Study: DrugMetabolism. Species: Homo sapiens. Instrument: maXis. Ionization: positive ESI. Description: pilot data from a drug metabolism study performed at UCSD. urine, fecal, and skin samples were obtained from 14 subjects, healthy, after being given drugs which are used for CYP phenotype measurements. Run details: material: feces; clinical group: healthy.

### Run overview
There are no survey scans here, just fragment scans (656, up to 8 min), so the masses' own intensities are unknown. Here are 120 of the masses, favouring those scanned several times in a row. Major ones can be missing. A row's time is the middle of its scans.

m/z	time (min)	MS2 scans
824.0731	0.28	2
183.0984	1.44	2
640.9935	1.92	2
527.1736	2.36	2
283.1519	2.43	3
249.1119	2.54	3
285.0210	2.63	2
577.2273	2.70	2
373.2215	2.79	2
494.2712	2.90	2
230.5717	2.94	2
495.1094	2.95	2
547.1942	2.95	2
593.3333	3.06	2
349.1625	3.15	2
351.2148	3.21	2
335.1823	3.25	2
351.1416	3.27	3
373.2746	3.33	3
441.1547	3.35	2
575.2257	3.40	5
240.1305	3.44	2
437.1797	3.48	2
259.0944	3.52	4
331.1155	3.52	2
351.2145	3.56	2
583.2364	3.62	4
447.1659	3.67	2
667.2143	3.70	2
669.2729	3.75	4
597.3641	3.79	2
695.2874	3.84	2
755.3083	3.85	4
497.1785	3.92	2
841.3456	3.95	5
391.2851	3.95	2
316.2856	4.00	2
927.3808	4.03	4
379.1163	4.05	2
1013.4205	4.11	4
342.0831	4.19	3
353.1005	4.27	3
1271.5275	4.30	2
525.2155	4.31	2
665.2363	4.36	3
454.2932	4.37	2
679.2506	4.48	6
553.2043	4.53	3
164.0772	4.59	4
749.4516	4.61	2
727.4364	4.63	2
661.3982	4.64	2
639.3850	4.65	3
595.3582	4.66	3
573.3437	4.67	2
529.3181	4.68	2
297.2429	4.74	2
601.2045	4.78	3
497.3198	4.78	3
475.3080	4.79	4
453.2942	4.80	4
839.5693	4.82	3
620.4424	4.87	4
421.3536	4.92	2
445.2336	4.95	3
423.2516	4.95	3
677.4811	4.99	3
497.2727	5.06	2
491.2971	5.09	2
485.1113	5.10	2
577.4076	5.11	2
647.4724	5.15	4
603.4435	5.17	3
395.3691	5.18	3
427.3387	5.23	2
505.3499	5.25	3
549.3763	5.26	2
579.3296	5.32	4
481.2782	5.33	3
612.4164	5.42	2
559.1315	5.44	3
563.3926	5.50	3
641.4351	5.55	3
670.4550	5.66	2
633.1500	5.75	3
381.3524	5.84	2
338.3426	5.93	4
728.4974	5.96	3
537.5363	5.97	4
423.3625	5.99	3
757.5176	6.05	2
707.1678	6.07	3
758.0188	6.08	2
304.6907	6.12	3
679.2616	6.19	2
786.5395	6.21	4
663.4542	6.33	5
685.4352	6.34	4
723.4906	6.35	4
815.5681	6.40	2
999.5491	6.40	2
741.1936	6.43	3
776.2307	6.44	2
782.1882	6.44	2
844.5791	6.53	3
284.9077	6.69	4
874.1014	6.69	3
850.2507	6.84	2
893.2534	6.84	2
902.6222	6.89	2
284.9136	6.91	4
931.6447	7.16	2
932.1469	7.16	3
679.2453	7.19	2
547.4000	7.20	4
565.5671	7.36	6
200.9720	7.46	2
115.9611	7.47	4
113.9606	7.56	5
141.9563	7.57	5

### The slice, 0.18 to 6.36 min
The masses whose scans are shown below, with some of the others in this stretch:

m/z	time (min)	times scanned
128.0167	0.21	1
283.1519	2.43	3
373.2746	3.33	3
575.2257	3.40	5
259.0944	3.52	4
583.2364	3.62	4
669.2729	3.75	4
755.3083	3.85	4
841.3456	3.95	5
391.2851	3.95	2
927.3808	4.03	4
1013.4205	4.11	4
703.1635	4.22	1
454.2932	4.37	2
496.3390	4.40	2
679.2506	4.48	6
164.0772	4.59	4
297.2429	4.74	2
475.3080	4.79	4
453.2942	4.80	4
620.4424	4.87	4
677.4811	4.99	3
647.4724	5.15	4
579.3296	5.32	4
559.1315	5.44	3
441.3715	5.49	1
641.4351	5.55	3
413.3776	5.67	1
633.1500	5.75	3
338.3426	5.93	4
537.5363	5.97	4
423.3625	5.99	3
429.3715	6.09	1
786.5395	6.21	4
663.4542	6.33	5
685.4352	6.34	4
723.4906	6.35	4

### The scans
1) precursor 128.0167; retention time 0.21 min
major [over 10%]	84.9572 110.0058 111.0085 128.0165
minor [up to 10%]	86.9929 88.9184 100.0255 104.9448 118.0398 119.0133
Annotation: Ion C5H6NOS+, likely [M+H]+ of C5H5NOS; structure open. Estimated probability 0.93.
Peak formulas, by exact mass: 128.0165: C5H6NOS+ (precursor); 110.0058: C5H4NS+ (loss of H2O)

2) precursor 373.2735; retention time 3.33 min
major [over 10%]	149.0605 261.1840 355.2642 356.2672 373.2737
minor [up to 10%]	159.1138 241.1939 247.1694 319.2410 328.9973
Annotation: Composition C24H37O3+; not identified further. Estimated probability 0.99. Class: Steroids and steroid derivatives.
Peak formulas, by exact mass: 373.2737: C24H37O3+ (precursor); 355.2642: C24H35O2+ (loss of H2O); 319.2410: C24H31+ (loss of 3 H2O); 261.1840: C17H25O2+ (loss of C7H12O); 247.1694: C16H23O2+ (loss of C8H14O); 241.1939: C18H25+ (loss of C6H12O3); 149.0605: C9H9O2+

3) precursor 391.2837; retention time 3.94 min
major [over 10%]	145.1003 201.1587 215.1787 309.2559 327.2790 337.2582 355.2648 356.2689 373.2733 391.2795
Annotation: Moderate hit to 12-Ketolithocholic acid, OC1CCC2(C)C(CCC3C2CC(=O)C2(C)C(C(C)CCC(=O)O)CCC32)C1; C24H38O4 as [M+H]+. The formula is firmer than the structure. Class: Steroids and steroid derivatives.
Peak formulas, by exact mass: 391.2795: C24H39O4+ (precursor); 373.2733: C24H37O3+ (loss of H2O); 355.2648: C24H35O2+ (loss of 2 H2O); 309.2559: C23H33+; 215.1787: C16H23+ (loss of C8H16O4); 145.1003: C11H13+

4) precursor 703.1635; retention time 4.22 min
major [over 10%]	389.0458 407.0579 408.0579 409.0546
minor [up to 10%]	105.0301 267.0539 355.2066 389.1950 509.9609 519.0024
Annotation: Precursor ion composition C28H32FN2O18+; no structure assigned.
Peak formulas, by exact mass: 105.0301: C2H5N2O3+

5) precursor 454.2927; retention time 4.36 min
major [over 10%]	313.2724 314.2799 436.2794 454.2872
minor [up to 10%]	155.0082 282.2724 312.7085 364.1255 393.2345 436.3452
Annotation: Level 3: LPE 16:0 | C21H44NO7P | [M+H]+.
Peak formulas, by exact mass: 454.2872: C21H45NO7P+ (precursor); 436.2794: C21H43NO6P+ (loss of H2O); 393.2345: C19H38O6P+ (loss of C2H7NO); 313.2724: C19H37O3+ (loss of C2H8NO4P); 155.0082: C3H8O5P+

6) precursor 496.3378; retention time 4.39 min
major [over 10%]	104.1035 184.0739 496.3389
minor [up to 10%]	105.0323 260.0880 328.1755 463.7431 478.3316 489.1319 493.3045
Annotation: Composition C24H51NO7P+; not identified further. Estimated probability 0.97. Class: Glycerophospholipids.
Peak formulas, by exact mass: 496.3389: C24H51NO7P+ (precursor); 478.3316: C24H49NO6P+ (loss of H2O); 105.0323: C7H5O+

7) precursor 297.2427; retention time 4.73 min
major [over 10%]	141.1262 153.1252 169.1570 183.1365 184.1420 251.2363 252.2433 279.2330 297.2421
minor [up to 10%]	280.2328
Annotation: Composition C18H33O3+; not identified further. Estimated probability 0.99.
Peak formulas, by exact mass: 297.2421: C18H33O3+ (precursor); 279.2330: C18H31O2+ (loss of H2O); 251.2363: C17H31O+ (loss of CH2O2); 183.1365: C11H19O2+ (loss of C7H14O); 169.1570: C11H21O+ (loss of C7H12O2); 153.1252: C10H17O+ (loss of C8H16O2); 141.1262: C9H17O+ (loss of C9H16O2)

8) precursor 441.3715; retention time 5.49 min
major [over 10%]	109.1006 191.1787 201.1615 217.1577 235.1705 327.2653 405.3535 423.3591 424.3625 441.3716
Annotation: Composition C30H49O2+; not identified further. Estimated probability 0.97.
Peak formulas, by exact mass: 441.3716: C30H49O2+ (precursor); 423.3591: C30H47O+ (loss of H2O); 405.3535: C30H45+ (loss of 2 H2O); 327.2653: C23H35O+ (loss of C7H14O); 235.1705: C15H23O2+; 217.1577: C15H21O+; 201.1615: C15H21+; 191.1787: C14H23+; 109.1006: C8H13+
Chance of each structure for C30H48O2 [M+H]+: Ganodermadiol, CC(=CCCC(C)C1CCC2(C)C3=CCC4C(C)(CCC(O)C4(C)C)C3=CCC12C)CO: 32%; Kulinone, CC(C)=CCCC(C)C1C(O)CC2(C)C3=CCC4C(C)(C)C(=O)CCC4(C)C3CCC12C: 5%; rubiyunnanol A, CC(C)C1CC(O)C2C1(C)CCC1(C)C3=CCC4C(C)(CCC(O)C4(C)C)C3=CCC21C: 4%; other: 59%

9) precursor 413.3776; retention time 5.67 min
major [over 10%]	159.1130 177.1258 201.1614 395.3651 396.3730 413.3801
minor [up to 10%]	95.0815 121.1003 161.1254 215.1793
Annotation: Composition C29H49O+; not identified further. Estimated probability 0.95.
Peak formulas, by exact mass: 413.3801: C29H49O+ (precursor); 395.3651: C29H47+ (loss of H2O); 215.1793: C16H23+ (loss of C13H26O); 201.1614: C15H21+; 177.1258: C12H17O+; 121.1003: C9H13+
Chance of each structure for C29H48O [M+H]+: 4,4-dimethyl-8,14-cholestadien-3beta-ol, CC(C)CCCC(C)C1CC=C2C3=C(CCC21C)C1(C)CCC(O)C(C)(C)C1CC3: 15%; CC(C)CCCC(C)C1CCC2C3=C(CCC21C)C1(C)CCC(O)C(C)(C)C1=CC3: 5%; CC(C)CCCC(C)C1CCC2C3=CC=C4CCC(O)CCC4(C)C(CCC21C)C3: 4%; other: 76%

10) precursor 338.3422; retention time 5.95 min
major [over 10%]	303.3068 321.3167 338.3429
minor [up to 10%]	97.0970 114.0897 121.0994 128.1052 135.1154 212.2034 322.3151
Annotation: Lipid FA 22:1 amide (C22H43NO, [M+H]+); chains and positions are not fixed. Estimated probability 0.93.
Peak formulas, by exact mass: 338.3429: C22H44NO+ (precursor); 321.3167: C22H41O+ (loss of NH3); 135.1154: C10H15+; 128.1052: C7H14NO+; 121.0994: C9H13+; 114.0897: C6H12NO+

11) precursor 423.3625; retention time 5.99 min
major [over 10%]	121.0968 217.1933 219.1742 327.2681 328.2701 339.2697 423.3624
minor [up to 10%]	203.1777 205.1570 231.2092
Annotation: Ion formula probably C30H47O+. Estimated probability 0.88.
Peak formulas, by exact mass: 423.3624: C30H47O+ (precursor); 339.2697: C24H35O+ (loss of C6H12); 327.2681: C23H35O+ (loss of C7H12); 231.2092: C17H27+ (loss of C13H20O); 219.1742: C15H23O+; 217.1933: C16H25+; 205.1570: C14H21O+; 203.1777: C15H23+

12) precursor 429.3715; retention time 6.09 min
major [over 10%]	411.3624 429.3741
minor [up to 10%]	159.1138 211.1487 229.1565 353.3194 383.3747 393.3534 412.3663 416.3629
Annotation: Composition C29H49O2+; not identified further. Estimated probability 0.93.
Peak formulas, by exact mass: 429.3741: C29H49O2+ (precursor); 411.3624: C29H47O+ (loss of H2O); 393.3534: C29H45+ (loss of 2 H2O); 353.3194: C26H41+ (loss of C3H8O2); 229.1565: C16H21O+; 211.1487: C16H19+

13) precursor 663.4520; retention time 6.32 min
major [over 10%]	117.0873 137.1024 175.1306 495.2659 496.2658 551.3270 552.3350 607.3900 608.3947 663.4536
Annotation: Formula C42H63O4P, ion [M+H]+. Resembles Tris(2,4-di-tert-butylphenyl)phosphate (CC(C)(C)c1ccc(OP(=O)(Oc2ccc(C(C)(C)C)cc2C(C)(C)C)Oc2ccc(C(C)(C)C)cc2C(C)(C)C)c(C(C)(C)C)c1) but not peak for peak; possibly an isomer. Belongs to Organic phosphoric acids and derivatives.
Peak formulas, by exact mass: 663.4536: C42H64O4P+ (precursor); 607.3900: C38H56O4P+ (loss of C4H8); 551.3270: C34H48O4P+ (loss of C8H16); 495.2659: C30H40O4P+ (loss of C12H24)

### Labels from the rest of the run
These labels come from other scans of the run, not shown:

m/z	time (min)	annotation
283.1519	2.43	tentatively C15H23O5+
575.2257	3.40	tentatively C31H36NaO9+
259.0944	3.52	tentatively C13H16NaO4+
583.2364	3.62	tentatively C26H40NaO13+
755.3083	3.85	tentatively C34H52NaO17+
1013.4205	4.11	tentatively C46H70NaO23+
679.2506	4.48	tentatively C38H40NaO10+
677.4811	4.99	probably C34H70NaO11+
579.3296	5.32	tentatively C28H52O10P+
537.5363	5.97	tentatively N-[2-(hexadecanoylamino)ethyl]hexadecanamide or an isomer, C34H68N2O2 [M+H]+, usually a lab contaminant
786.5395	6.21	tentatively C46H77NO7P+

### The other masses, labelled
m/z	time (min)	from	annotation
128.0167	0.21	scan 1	probably C5H5NOS [M+H]+
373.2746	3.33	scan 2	C24H37O3+
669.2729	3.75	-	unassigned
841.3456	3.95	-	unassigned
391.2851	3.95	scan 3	tentatively 12-Ketolithocholic acid or an isomer, C24H38O4 [M+H]+
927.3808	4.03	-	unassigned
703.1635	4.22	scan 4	C28H32FN2O18+
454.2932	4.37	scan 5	LPE 16:0, C21H44NO7P [M+H]+
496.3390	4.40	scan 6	C24H51NO7P+
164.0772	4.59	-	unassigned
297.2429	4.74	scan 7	C18H33O3+
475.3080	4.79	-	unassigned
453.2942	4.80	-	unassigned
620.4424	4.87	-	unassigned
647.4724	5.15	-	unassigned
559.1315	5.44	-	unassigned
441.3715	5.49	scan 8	C30H49O2+
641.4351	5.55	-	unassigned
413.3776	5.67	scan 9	C29H49O+
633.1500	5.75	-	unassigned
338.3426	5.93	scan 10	FA 22:1 amide, C22H43NO [M+H]+, usually a lab contaminant
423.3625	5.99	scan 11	tentatively C30H47O+
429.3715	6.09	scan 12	C29H49O2+
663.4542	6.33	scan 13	tentatively Tris(2,4-di-tert-butylphenyl)phosphate or an isomer, C42H63O4P [M+H]+, usually a lab contaminant
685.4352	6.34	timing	probably [M+Na]+ of the molecule that gives 663.4542 (tentatively Tris(2,4-di-tert-butylphenyl)phosphate or an isomer), usually a lab contaminant
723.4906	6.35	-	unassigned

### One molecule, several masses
- At 6.33 min, 2 masses probably come from one molecule, tentatively Tris(2,4-di-tert-butylphenyl)phosphate or an isomer (C42H63O4P), usually a lab contaminant: 663.4542 [M+H]+ and 685.4352 [M+Na]+.